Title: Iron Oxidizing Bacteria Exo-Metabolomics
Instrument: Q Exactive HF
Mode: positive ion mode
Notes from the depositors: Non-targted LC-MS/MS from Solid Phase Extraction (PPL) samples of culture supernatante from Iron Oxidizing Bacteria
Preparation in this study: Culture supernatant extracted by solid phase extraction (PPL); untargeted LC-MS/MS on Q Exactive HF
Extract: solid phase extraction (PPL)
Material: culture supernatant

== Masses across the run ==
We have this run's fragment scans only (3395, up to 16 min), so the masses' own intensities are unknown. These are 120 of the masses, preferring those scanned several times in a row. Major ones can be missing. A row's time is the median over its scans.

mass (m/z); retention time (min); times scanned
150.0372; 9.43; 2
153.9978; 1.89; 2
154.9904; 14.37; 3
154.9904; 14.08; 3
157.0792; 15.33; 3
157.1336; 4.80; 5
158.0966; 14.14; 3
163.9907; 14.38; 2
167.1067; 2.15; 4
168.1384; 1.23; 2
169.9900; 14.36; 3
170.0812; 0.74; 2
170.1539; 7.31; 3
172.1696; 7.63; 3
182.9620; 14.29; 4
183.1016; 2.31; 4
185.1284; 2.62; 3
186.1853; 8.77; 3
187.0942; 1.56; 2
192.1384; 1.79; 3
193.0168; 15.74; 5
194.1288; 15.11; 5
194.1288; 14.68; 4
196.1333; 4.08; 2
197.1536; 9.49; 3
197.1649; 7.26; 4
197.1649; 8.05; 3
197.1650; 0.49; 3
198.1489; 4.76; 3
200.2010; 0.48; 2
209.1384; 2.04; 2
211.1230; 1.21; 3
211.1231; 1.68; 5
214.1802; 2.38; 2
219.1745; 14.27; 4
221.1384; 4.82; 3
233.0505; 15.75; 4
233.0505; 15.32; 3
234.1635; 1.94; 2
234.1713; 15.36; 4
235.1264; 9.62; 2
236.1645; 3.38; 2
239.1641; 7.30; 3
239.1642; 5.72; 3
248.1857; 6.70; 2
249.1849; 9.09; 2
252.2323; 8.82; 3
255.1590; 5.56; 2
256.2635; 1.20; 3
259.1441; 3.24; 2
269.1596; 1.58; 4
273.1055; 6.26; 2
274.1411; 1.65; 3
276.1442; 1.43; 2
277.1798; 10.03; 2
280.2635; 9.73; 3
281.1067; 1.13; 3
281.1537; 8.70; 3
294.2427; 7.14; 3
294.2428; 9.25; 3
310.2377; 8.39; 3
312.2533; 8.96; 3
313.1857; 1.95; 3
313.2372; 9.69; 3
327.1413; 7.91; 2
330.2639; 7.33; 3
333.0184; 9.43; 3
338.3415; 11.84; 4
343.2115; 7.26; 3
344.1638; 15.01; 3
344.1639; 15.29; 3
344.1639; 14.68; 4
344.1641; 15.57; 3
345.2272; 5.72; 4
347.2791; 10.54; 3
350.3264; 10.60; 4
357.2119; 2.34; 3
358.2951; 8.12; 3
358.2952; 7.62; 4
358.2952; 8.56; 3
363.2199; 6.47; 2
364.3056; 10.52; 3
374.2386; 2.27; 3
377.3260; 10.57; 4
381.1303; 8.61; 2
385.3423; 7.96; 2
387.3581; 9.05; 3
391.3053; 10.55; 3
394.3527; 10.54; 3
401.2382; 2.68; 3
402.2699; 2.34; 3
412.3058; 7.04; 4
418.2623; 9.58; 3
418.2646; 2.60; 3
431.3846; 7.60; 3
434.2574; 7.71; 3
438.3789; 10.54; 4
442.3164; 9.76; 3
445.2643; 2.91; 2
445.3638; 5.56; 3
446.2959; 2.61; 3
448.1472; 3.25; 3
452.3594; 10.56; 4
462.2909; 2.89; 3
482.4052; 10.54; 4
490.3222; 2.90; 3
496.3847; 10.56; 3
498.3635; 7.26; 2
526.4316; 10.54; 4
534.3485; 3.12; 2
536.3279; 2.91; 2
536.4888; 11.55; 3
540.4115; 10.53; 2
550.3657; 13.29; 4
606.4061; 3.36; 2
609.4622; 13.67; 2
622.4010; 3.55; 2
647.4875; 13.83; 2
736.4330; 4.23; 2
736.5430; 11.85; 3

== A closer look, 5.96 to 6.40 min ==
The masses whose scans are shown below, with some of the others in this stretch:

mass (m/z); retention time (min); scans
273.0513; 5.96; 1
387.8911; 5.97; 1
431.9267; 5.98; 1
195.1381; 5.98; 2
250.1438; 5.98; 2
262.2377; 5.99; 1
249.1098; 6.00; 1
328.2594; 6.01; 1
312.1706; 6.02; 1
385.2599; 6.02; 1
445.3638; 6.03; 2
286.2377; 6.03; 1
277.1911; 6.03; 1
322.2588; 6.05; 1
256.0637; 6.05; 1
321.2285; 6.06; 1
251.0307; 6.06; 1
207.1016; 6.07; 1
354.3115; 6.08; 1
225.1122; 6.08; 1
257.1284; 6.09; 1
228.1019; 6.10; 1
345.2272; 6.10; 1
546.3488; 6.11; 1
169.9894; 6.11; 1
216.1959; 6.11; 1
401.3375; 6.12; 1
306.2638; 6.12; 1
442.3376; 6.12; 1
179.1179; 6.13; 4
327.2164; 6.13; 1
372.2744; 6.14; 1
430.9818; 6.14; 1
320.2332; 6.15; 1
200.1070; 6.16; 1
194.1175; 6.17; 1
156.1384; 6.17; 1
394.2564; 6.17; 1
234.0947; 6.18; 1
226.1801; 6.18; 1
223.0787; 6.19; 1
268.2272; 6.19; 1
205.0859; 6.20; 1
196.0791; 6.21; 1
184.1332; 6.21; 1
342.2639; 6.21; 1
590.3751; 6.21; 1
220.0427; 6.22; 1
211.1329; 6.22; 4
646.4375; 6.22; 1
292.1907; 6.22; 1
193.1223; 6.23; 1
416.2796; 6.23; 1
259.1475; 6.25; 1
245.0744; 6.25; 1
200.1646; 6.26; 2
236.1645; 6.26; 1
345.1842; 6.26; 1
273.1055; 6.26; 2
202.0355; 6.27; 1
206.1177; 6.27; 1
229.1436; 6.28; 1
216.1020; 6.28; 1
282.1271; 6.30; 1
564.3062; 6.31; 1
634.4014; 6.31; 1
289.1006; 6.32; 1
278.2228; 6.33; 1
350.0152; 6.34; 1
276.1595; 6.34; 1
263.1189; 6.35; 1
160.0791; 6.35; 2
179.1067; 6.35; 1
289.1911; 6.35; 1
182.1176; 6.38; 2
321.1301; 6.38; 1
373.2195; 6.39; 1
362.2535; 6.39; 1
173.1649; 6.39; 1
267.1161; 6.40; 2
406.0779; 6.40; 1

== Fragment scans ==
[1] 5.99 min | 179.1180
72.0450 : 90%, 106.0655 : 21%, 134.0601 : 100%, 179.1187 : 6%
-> Composition C10H15N2O+; not identified further. Confidence 0.99. Likely class: Benzene and substituted derivatives.
Fragment ions: 179.1187: precursor | 134.0601: C8H8NO+ | 106.0655: C7H8N+ | 72.0450: C3H6NO+

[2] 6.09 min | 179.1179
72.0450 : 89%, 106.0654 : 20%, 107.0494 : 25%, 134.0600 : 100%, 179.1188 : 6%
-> Composition C10H15N2O+; not identified further. Confidence 0.99. Likely class: Benzene and substituted derivatives.
Fragment ions: 179.1188: precursor | 134.0600: C8H8NO+ | 107.0494: C7H7O+ | 106.0654: C7H8N+ | 72.0450: C3H6NO+

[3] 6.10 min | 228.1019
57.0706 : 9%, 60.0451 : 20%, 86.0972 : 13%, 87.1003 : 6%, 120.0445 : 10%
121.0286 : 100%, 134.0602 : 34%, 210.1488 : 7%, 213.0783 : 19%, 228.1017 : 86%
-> C14H14NO2+; most likely C14H13NO2 as [M+H]+. No structure assigned. Confidence 0.84.
Fragment ions: 228.1017: precursor | 213.0783: C13H11NO2+• | 134.0602: C8H8NO+ | 121.0286: C7H5O2+ | 120.0445: C7H6NO+ | 60.0451: C2H6NO+ | 57.0706: C4H9+

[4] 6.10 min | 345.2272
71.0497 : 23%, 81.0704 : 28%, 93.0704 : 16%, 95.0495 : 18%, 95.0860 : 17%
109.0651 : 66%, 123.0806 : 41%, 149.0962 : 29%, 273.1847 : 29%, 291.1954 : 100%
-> C18H33O6+; most likely C18H32O6 as [M+H]+. No structure assigned. Confidence 0.97.
Fragment ions: 291.1954: C18H27O3+ | 273.1847: C18H25O2+ | 149.0962: C10H13O+ | 123.0806: C8H11O+ | 109.0651: C7H9O+ | 95.0860: C7H11+ | 95.0495: C6H7O+ | 93.0704: C7H9+ | 81.0704: C6H9+ | 71.0497: C4H7O+
Chance of each structure for C18H32O6 [M+H]+: delta14-9-PhytoF, CCC(O)C=CC(O)C1CC(O)C(CCCCCCCC(=O)O)O1 (0.08) | FA 18:2+4O, CCC(O)C1CC(O)C(C=CC(O)CCCCCCCC(=O)O)O1 (0.05) | delta14-10-PhytoF, CCC(O)C=CC1OC(C(O)CCCCCCCC(=O)O)CC1O (0.04) | none of these (0.83)

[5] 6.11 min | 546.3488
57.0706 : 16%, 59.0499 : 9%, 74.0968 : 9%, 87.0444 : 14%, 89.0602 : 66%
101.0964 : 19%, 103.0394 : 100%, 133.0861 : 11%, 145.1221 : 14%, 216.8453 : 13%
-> [M+NH4]+ of C24H48O12; best candidate, uncertain: CCCCOCCOCCOCCOCCOCCOCCOCCOCCOCCOCC(=O)O. Confidence 0.65.
Fragment ions: 145.1221: C8H17O2+ | 133.0861: C6H13O3+ | 103.0394: C4H7O3+ | 101.0964: C6H13O+ | 89.0602: C4H9O2+ | 87.0444: C4H7O2+ | 59.0499: C3H7O+ | 57.0706: C4H9+
Chance of each structure for C24H48O12 [M+NH4]+: CCCCOCCOCCOCCOCCOCCOCCOCCOCCOCCOCC(=O)O (0.65) | none of these (0.35)

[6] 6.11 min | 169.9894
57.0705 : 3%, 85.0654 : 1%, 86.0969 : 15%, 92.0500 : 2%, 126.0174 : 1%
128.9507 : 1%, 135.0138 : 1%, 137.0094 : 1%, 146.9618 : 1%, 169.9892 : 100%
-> Unknown.

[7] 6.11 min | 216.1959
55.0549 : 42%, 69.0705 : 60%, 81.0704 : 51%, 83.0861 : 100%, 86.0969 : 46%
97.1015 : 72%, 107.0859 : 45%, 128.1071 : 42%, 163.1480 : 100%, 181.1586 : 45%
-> Composition C12H26NO2+; not identified further. Confidence 1.00. Likely class: Fatty Acyls.
Fragment ions: 181.1586: C12H21O+ | 163.1480: C12H19+ | 128.1071: C7H14NO+ | 107.0859: C8H11+ | 97.1015: C7H13+ | 86.0969: C5H12N+ | 83.0861: C6H11+ | 81.0704: C6H9+ | 69.0705: C5H9+ | 55.0549: C4H7+
Chance of each structure for C12H25NO2 [M+H]+: 12-hydroxydodecanamide, NC(=O)CCCCCCCCCCCO (0.15) | 3-hydroxydodecanamide, CCCCCCCCCC(O)CC(N)=O (0.07) | none of these (0.78)

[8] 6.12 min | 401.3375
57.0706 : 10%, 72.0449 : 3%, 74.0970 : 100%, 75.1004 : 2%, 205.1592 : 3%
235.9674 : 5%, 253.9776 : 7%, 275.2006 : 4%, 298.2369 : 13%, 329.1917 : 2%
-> Small ions: 74.0970 C4H12N+. Tentative formulas, best first: C22H45N2O4+, score 0.47.

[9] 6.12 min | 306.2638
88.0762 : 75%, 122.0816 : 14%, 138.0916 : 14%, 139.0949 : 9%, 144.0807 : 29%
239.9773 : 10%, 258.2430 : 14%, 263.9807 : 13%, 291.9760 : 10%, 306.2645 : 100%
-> Ion formula probably C16H36NO4+. Confidence 0.72.
Fragment ions: 306.2645: precursor | 258.2430: C15H32NO2+ | 138.0916: C8H12NO+ | 122.0816: C4H12NO3+ | 88.0762: C4H10NO+

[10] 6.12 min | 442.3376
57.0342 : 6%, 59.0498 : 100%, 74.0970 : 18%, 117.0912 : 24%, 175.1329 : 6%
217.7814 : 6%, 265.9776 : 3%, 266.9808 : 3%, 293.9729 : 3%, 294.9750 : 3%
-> Likely PPG (7), CC(O)COC(C)COC(C)COC(C)COC(C)COC(C)COC(C)CO (C21H44O8, [M+NH4]+). Confidence 0.83. Likely class: Organooxygen compounds.
Fragment ions: 175.1329: C9H19O3+ | 117.0912: C6H13O2+ | 59.0498: C3H7O+ | 57.0342: C3H5O+
Chance of each structure for C21H44O8 [M+NH4]+: PPG (7), CC(O)COC(C)COC(C)COC(C)COC(C)COC(C)COC(C)CO (0.83) | CC(O)COCC(C)OCC(C)OCC(C)OCC(C)OCC(C)OCC(C)O (0.03) | none of these (0.14)

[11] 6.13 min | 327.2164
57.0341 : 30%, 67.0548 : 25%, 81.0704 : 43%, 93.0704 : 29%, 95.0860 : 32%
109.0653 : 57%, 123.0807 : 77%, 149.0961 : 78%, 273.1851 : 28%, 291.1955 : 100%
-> Appears at about the same time as scan 4, and together they fit one molecule, C18H32O6, as [M+H]+ there and [M+H-H2O]+ here. So this ion is probably C18H31O5+.
Fragment ions: 291.1955: C18H27O3+ | 273.1851: C18H25O2+ | 149.0961: C10H13O+ | 123.0807: C8H11O+ | 109.0653: C7H9O+ | 95.0860: C7H11+ | 93.0704: C7H9+ | 81.0704: C6H9+ | 67.0548: C5H7+ | 57.0341: C3H5O+

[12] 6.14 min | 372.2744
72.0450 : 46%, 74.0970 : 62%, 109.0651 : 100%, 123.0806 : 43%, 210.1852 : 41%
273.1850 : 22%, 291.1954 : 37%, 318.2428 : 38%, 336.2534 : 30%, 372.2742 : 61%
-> Composition C20H38NO5+; not identified further. Confidence 0.99.
Fragment ions: 372.2742: precursor | 336.2534: C20H34NO3+ | 318.2428: C20H32NO2+ | 291.1954: C18H27O3+ | 273.1850: C18H25O2+ | 210.1852: C13H24NO+ | 123.0806: C8H11O+ | 109.0651: C7H9O+ | 74.0970: C4H12N+ | 72.0450: C3H6NO+

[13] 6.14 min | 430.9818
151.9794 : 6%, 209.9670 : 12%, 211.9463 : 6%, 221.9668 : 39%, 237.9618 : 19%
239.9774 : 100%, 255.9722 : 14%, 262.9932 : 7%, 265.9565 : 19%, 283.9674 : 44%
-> Likely inorganic or metal-containing ion. Confidence 0.80.

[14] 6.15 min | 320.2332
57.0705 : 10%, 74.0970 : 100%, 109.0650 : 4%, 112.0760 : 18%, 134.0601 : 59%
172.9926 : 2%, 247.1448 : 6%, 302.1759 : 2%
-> Ion formula probably C18H30N3O2+. Confidence 0.56.
Fragment ions: 247.1448: C14H19N2O2+ | 134.0601: C8H8NO+ | 112.0760: C6H10NO+ | 74.0970: C4H12N+ | 57.0705: C4H9+

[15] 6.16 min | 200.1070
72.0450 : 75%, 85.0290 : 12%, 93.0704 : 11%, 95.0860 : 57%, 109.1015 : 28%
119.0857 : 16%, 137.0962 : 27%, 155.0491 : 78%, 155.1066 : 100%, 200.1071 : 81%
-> C13H14NO+; most likely C13H13NO as [M+H]+. No structure assigned. Confidence 0.80.
Fragment ions: 200.1071: precursor | 155.0491: C11H7O+ | 119.0857: C9H11+ | 95.0860: C7H11+ | 93.0704: C7H9+ | 72.0450: C3H6NO+

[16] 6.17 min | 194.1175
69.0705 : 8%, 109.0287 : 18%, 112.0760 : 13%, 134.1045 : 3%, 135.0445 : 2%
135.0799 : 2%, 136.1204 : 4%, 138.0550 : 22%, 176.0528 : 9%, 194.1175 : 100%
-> C11H16NO2+; most likely C11H15NO2 as [M+H]+. No structure assigned. Confidence 0.85.
Fragment ions: 194.1175: precursor | 138.0550: C7H8NO2+ | 135.0799: C9H11O+ | 135.0445: C8H7O2+ | 112.0760: C6H10NO+ | 109.0287: C6H5O2+ | 69.0705: C5H9+

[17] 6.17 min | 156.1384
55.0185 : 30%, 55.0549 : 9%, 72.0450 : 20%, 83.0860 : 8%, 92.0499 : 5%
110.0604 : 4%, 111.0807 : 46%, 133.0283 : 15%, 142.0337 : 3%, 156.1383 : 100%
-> C9H18NO+; most likely C9H17NO as [M+H]+. No structure assigned. Confidence 0.97.
Fragment ions: 156.1383: precursor | 111.0807: C7H11O+ | 83.0860: C6H11+ | 72.0450: C3H6NO+ | 55.0549: C4H7+ | 55.0185: C3H3O+
Chance of each structure for C9H17NO [M+H]+: N,N-dimethylhept-2-enamide, CCCCC=CC(=O)N(C)C (0.34) | none of these (0.66)

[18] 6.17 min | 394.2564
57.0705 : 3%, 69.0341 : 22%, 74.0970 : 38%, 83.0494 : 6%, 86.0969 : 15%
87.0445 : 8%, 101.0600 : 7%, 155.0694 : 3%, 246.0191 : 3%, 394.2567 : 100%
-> C20H37NNaO5+; most likely C20H37NO5 as [M+Na]+. No structure assigned. Another ion of the same compound would help confirm this. Confidence 0.84.
Fragment ions: 394.2567: precursor | 101.0600: C5H9O2+ | 87.0445: C4H7O2+ | 86.0969: C5H12N+ | 83.0494: C5H7O+ | 74.0970: C4H12N+ | 69.0341: C4H5O+ | 57.0705: C4H9+

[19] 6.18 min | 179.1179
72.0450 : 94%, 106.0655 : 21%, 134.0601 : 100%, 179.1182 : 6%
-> Composition C10H15N2O+; not identified further. Confidence 0.99. Likely class: Benzene and substituted derivatives.
Fragment ions: 179.1182: precursor | 134.0601: C8H8NO+ | 106.0655: C7H8N+ | 72.0450: C3H6NO+

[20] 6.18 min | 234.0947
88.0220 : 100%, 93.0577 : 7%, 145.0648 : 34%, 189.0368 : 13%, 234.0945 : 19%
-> Ion formula probably C13H16NOS+. Confidence 0.69.
Fragment ions: 234.0945: precursor | 189.0368: C11H9OS+ | 145.0648: C10H9O+ | 88.0220: C3H6NS+
Chance of each structure for C13H15NOS [M+H]+: CN(C)C(=S)C(=O)c1ccc2c(c1)CCC2 (in silico) (0.11) | none of these (0.89)

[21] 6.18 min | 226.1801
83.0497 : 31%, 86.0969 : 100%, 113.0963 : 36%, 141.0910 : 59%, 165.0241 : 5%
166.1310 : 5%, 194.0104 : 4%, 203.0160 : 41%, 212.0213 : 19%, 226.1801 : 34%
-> Ion formula probably C13H24NO2+. Confidence 0.70.
Fragment ions: 226.1801: precursor | 141.0910: C8H13O2+ | 113.0963: C7H13O+ | 86.0969: C5H12N+ | 83.0497: C5H7O+

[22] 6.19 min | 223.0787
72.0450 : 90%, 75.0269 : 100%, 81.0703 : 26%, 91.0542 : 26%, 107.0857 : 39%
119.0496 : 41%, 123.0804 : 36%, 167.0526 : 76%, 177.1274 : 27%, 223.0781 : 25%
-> Ion formula probably C12H15O2S+. Confidence 0.57.
Fragment ions: 223.0781: precursor | 167.0526: C9H11OS+ | 123.0804: C8H11O+ | 119.0496: C8H7O+ | 107.0857: C8H11+ | 91.0542: C7H7+ | 81.0703: C6H9+ | 75.0269: C3H7S+

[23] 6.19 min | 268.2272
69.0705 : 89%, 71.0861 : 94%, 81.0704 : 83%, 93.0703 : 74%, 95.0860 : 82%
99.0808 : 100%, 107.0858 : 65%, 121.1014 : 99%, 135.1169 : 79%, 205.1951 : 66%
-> Composition C16H30NO2+; not identified further. Confidence 0.97.
Fragment ions: 205.1951: C15H25+ | 135.1169: C10H15+ | 121.1014: C9H13+ | 107.0858: C8H11+ | 99.0808: C6H11O+ | 95.0860: C7H11+ | 93.0703: C7H9+ | 81.0704: C6H9+ | 71.0861: C5H11+ | 69.0705: C5H9+

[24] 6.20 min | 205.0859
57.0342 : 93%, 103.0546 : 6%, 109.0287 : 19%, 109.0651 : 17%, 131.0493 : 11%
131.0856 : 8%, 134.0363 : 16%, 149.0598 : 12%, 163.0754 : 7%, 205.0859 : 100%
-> Composition C12H13O3+; not identified further. Confidence 1.00.
Fragment ions: 205.0859: precursor | 163.0754: C10H11O2+ | 149.0598: C9H9O2+ | 134.0363: C8H6O2+• | 131.0856: C10H11+ | 131.0493: C9H7O+ | 109.0651: C7H9O+ | 109.0287: C6H5O2+ | 103.0546: C8H7+ | 57.0342: C3H5O+

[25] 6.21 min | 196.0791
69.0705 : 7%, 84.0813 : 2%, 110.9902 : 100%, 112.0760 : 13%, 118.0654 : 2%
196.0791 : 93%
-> [M+H]+ of C10H13NOS; best candidate, uncertain: piperidin-1-yl(thiophen-2-yl)methanone, O=C(c1cccs1)N1CCCCC1. Confidence 0.63. Likely class: Piperidines.
Fragment ions: 196.0791: precursor | 112.0760: C6H10NO+ | 110.9902: C5H3OS+ | 69.0705: C5H9+
Chance of each structure for C10H13NOS [M+H]+: piperidin-1-yl(thiophen-2-yl)methanone, O=C(c1cccs1)N1CCCCC1 (0.63) | none of these (0.37)

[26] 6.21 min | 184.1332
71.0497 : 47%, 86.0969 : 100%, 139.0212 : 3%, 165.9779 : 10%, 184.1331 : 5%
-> Composition C10H18NO2+; not identified further. Confidence 0.99.
Fragment ions: 184.1331: precursor | 86.0969: C5H12N+ | 71.0497: C4H7O+

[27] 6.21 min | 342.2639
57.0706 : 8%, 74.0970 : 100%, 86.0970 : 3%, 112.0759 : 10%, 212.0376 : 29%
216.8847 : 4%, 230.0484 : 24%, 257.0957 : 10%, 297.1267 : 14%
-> Tentative formulas, best first: C19H36NO4+, score 0.61. Assuming C19H36NO4+: fragments: 112.0759 C6H10NO+, 74.0970 C4H12N+, 57.0706 C4H9+.

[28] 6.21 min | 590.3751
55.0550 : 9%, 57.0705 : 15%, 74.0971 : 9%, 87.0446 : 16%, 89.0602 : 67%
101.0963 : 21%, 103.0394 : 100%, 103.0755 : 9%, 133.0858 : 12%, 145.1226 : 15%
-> [M+NH4]+ of C26H52O13; best candidate, uncertain: CCCCOCCOCCOCCOCCOCCOCCOCCOCCOCCOCCOCC(=O)O. Confidence 0.68. Likely class: Carboxylic acids and derivatives.
Fragment ions: 145.1226: C8H17O2+ | 133.0858: C6H13O3+ | 103.0755: C5H11O2+ | 103.0394: C4H7O3+ | 101.0963: C6H13O+ | 89.0602: C4H9O2+ | 87.0446: C4H7O2+ | 57.0705: C4H9+ | 55.0550: C4H7+
Chance of each structure for C26H52O13 [M+NH4]+: CCCCOCCOCCOCCOCCOCCOCCOCCOCCOCCOCCOCC(=O)O (0.68) | none of these (0.32)

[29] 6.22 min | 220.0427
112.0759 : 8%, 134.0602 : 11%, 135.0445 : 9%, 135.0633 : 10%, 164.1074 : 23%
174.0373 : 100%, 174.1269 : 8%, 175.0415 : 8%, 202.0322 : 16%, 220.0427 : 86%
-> C11H10NO2S+; most likely C11H9NO2S as [M+H]+. No structure assigned. Confidence 0.86.
Fragment ions: 220.0427: precursor | 202.0322: C11H8NOS+ | 174.0373: C10H8NS+ | 135.0445: C8H7O2+ | 134.0602: C8H8NO+

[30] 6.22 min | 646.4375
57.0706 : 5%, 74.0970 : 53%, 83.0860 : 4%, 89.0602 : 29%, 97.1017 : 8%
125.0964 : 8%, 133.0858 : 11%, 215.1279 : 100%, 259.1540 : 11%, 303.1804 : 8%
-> Ion formula probably C30H64NO13+. This spectrum alone may not be enough to confirm it. Confidence 0.70.
Fragment ions: 303.1804: C15H27O6+ | 259.1540: C13H23O5+ | 215.1279: C11H19O4+ | 133.0858: C6H13O3+ | 125.0964: C8H13O+ | 97.1017: C7H13+ | 89.0602: C4H9O2+ | 57.0706: C4H9+

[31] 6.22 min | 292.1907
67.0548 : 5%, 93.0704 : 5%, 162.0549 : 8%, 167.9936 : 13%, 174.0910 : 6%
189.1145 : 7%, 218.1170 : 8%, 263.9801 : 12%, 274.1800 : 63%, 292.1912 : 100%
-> C17H26NO3+; most likely C17H25NO3 as [M+H]+. No structure assigned. Confidence 0.92.
Fragment ions: 292.1912: precursor | 274.1800: C17H24NO2+ | 189.1145: C12H15NO+• | 174.0910: C11H12NO+ | 162.0549: C9H8NO2+ | 93.0704: C7H9+ | 67.0548: C5H7+

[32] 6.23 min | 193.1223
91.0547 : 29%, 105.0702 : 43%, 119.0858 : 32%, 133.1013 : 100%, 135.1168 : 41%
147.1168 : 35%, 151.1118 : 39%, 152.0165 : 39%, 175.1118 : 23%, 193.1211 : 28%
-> Composition C12H17O2+; not identified further. Confidence 1.00.
Fragment ions: 193.1211: precursor | 175.1118: C12H15O+ | 151.1118: C10H15O+ | 147.1168: C11H15+ | 135.1168: C10H15+ | 133.1013: C10H13+ | 119.0858: C9H11+ | 105.0702: C8H9+ | 91.0547: C7H7+
Chance of each structure: Jasmonic acid, CCC=CCC1C(=O)CCC1CC(=O)O as [M+H-H2O]+ (0.47) | C=C(C)C1C=CC2(C)OC(=O)CC2C1 as [M+H]+ (0.03) | none of these (0.50)

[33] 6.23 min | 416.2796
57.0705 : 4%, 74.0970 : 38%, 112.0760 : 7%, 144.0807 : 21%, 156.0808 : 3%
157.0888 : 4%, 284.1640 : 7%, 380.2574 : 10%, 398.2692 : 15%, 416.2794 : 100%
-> Composition C25H38NO4+; not identified further. Confidence 0.98.
Fragment ions: 416.2794: precursor | 398.2692: C25H36NO3+ | 157.0888: C11H11N+• | 156.0808: C11H10N+ | 144.0807: C10H10N+ | 112.0760: C6H10NO+ | 74.0970: C4H12N+ | 57.0705: C4H9+

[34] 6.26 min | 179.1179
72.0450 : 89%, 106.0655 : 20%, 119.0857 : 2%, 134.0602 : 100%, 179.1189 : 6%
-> Composition C10H15N2O+; not identified further. Confidence 0.99. Likely class: Benzene and substituted derivatives.
Fragment ions: 179.1189: precursor | 134.0602: C8H8NO+ | 106.0655: C7H8N+ | 72.0450: C3H6NO+

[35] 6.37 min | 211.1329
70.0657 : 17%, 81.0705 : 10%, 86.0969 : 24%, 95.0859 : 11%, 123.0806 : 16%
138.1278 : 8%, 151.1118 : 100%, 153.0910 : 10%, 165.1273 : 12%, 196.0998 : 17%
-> The ion is best explained as C12H19O3+.
Fragment ions: 165.1273: C11H17O+ | 153.0910: C9H13O2+ | 151.1118: C10H15O+ | 123.0806: C8H11O+ | 95.0859: C7H11+ | 81.0705: C6H9+

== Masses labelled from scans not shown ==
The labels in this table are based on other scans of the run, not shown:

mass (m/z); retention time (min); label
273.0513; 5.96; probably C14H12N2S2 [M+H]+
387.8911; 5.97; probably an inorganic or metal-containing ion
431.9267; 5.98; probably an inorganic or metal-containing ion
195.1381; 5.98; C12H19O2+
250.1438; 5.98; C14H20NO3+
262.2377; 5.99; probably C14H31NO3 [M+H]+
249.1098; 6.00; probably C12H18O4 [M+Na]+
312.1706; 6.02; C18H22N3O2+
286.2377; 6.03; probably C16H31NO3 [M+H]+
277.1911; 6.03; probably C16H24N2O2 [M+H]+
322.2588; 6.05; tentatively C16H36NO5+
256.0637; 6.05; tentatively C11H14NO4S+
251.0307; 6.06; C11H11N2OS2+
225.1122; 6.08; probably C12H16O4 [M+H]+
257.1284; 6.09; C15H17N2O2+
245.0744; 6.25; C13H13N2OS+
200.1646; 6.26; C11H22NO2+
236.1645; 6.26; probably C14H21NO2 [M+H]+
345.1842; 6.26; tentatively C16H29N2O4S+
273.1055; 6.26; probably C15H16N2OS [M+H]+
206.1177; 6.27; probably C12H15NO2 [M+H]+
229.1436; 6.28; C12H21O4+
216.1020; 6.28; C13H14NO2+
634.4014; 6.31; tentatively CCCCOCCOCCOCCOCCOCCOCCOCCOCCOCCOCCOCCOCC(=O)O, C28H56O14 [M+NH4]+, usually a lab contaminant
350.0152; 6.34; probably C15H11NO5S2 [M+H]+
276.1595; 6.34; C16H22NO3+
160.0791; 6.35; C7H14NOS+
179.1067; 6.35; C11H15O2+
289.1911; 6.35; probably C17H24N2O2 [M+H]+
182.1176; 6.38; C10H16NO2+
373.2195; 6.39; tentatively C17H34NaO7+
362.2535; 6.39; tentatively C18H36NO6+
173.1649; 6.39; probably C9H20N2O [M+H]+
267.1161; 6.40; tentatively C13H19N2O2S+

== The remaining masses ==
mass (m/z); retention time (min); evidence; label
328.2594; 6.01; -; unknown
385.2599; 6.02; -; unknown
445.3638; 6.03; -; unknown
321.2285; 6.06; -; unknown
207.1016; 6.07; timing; probably [M+H-H2O]+ of the molecule that gives 225.1122 (C12H16O4)
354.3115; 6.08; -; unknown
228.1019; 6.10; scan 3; probably C14H13NO2 [M+H]+
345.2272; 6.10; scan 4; probably C18H32O6 [M+H]+
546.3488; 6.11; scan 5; tentatively CCCCOCCOCCOCCOCCOCCOCCOCCOCCOCCOCC(=O)O, C24H48O12 [M+NH4]+, usually a lab contaminant
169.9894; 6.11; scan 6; unknown
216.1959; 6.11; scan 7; C12H26NO2+
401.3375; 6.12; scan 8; unknown
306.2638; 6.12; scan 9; tentatively C16H36NO4+
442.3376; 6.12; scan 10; likely PPG (7), C21H44O8 [M+NH4]+, usually a lab contaminant
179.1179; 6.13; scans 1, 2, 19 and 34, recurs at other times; C10H15N2O+ (perhaps background, or a peak's tail)
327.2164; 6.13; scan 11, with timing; probably [M+H-H2O]+ of the molecule that gives 345.2272 (C18H32O6)
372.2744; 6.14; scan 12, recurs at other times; C20H38NO5+ (perhaps background, or a peak's tail)
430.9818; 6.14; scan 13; probably an inorganic or metal-containing ion
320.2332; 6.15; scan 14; tentatively C18H30N3O2+
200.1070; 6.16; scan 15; probably C13H13NO [M+H]+
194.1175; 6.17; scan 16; probably C11H15NO2 [M+H]+
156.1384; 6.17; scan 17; probably C9H17NO [M+H]+
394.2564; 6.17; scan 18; probably C20H37NO5 [M+Na]+
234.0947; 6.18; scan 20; tentatively C13H16NOS+
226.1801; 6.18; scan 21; tentatively C13H24NO2+
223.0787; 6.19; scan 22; tentatively C12H15O2S+
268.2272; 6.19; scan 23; C16H30NO2+
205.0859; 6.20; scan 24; C12H13O3+
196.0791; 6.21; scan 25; tentatively piperidin-1-yl(thiophen-2-yl)methanone, C10H13NOS [M+H]+
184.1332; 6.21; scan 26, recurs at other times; C10H18NO2+ (perhaps background, or a peak's tail)
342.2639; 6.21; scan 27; unknown
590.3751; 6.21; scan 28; tentatively CCCCOCCOCCOCCOCCOCCOCCOCCOCCOCCOCCOCC(=O)O, C26H52O13 [M+NH4]+, usually a lab contaminant
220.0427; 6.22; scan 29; probably C11H9NO2S [M+H]+
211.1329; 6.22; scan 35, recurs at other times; C12H19O3+ (perhaps background, or a peak's tail)
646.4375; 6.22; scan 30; tentatively C30H64NO13+
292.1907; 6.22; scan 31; probably C17H25NO3 [M+H]+
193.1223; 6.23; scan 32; C12H17O2+
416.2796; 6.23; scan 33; C25H38NO4+
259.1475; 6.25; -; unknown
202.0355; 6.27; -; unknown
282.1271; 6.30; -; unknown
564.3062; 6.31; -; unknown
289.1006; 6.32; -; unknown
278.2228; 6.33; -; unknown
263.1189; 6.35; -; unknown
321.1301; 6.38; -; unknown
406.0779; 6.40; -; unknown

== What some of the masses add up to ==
- At 6.08 min, 2 masses probably come from one molecule, C12H16O4: 225.1122 [M+H]+ and 207.1016 [M+H-H2O]+.
- At 6.10 min, 2 masses probably come from one molecule, C18H32O6: 345.2272 [M+H]+ and 327.2164 [M+H-H2O]+.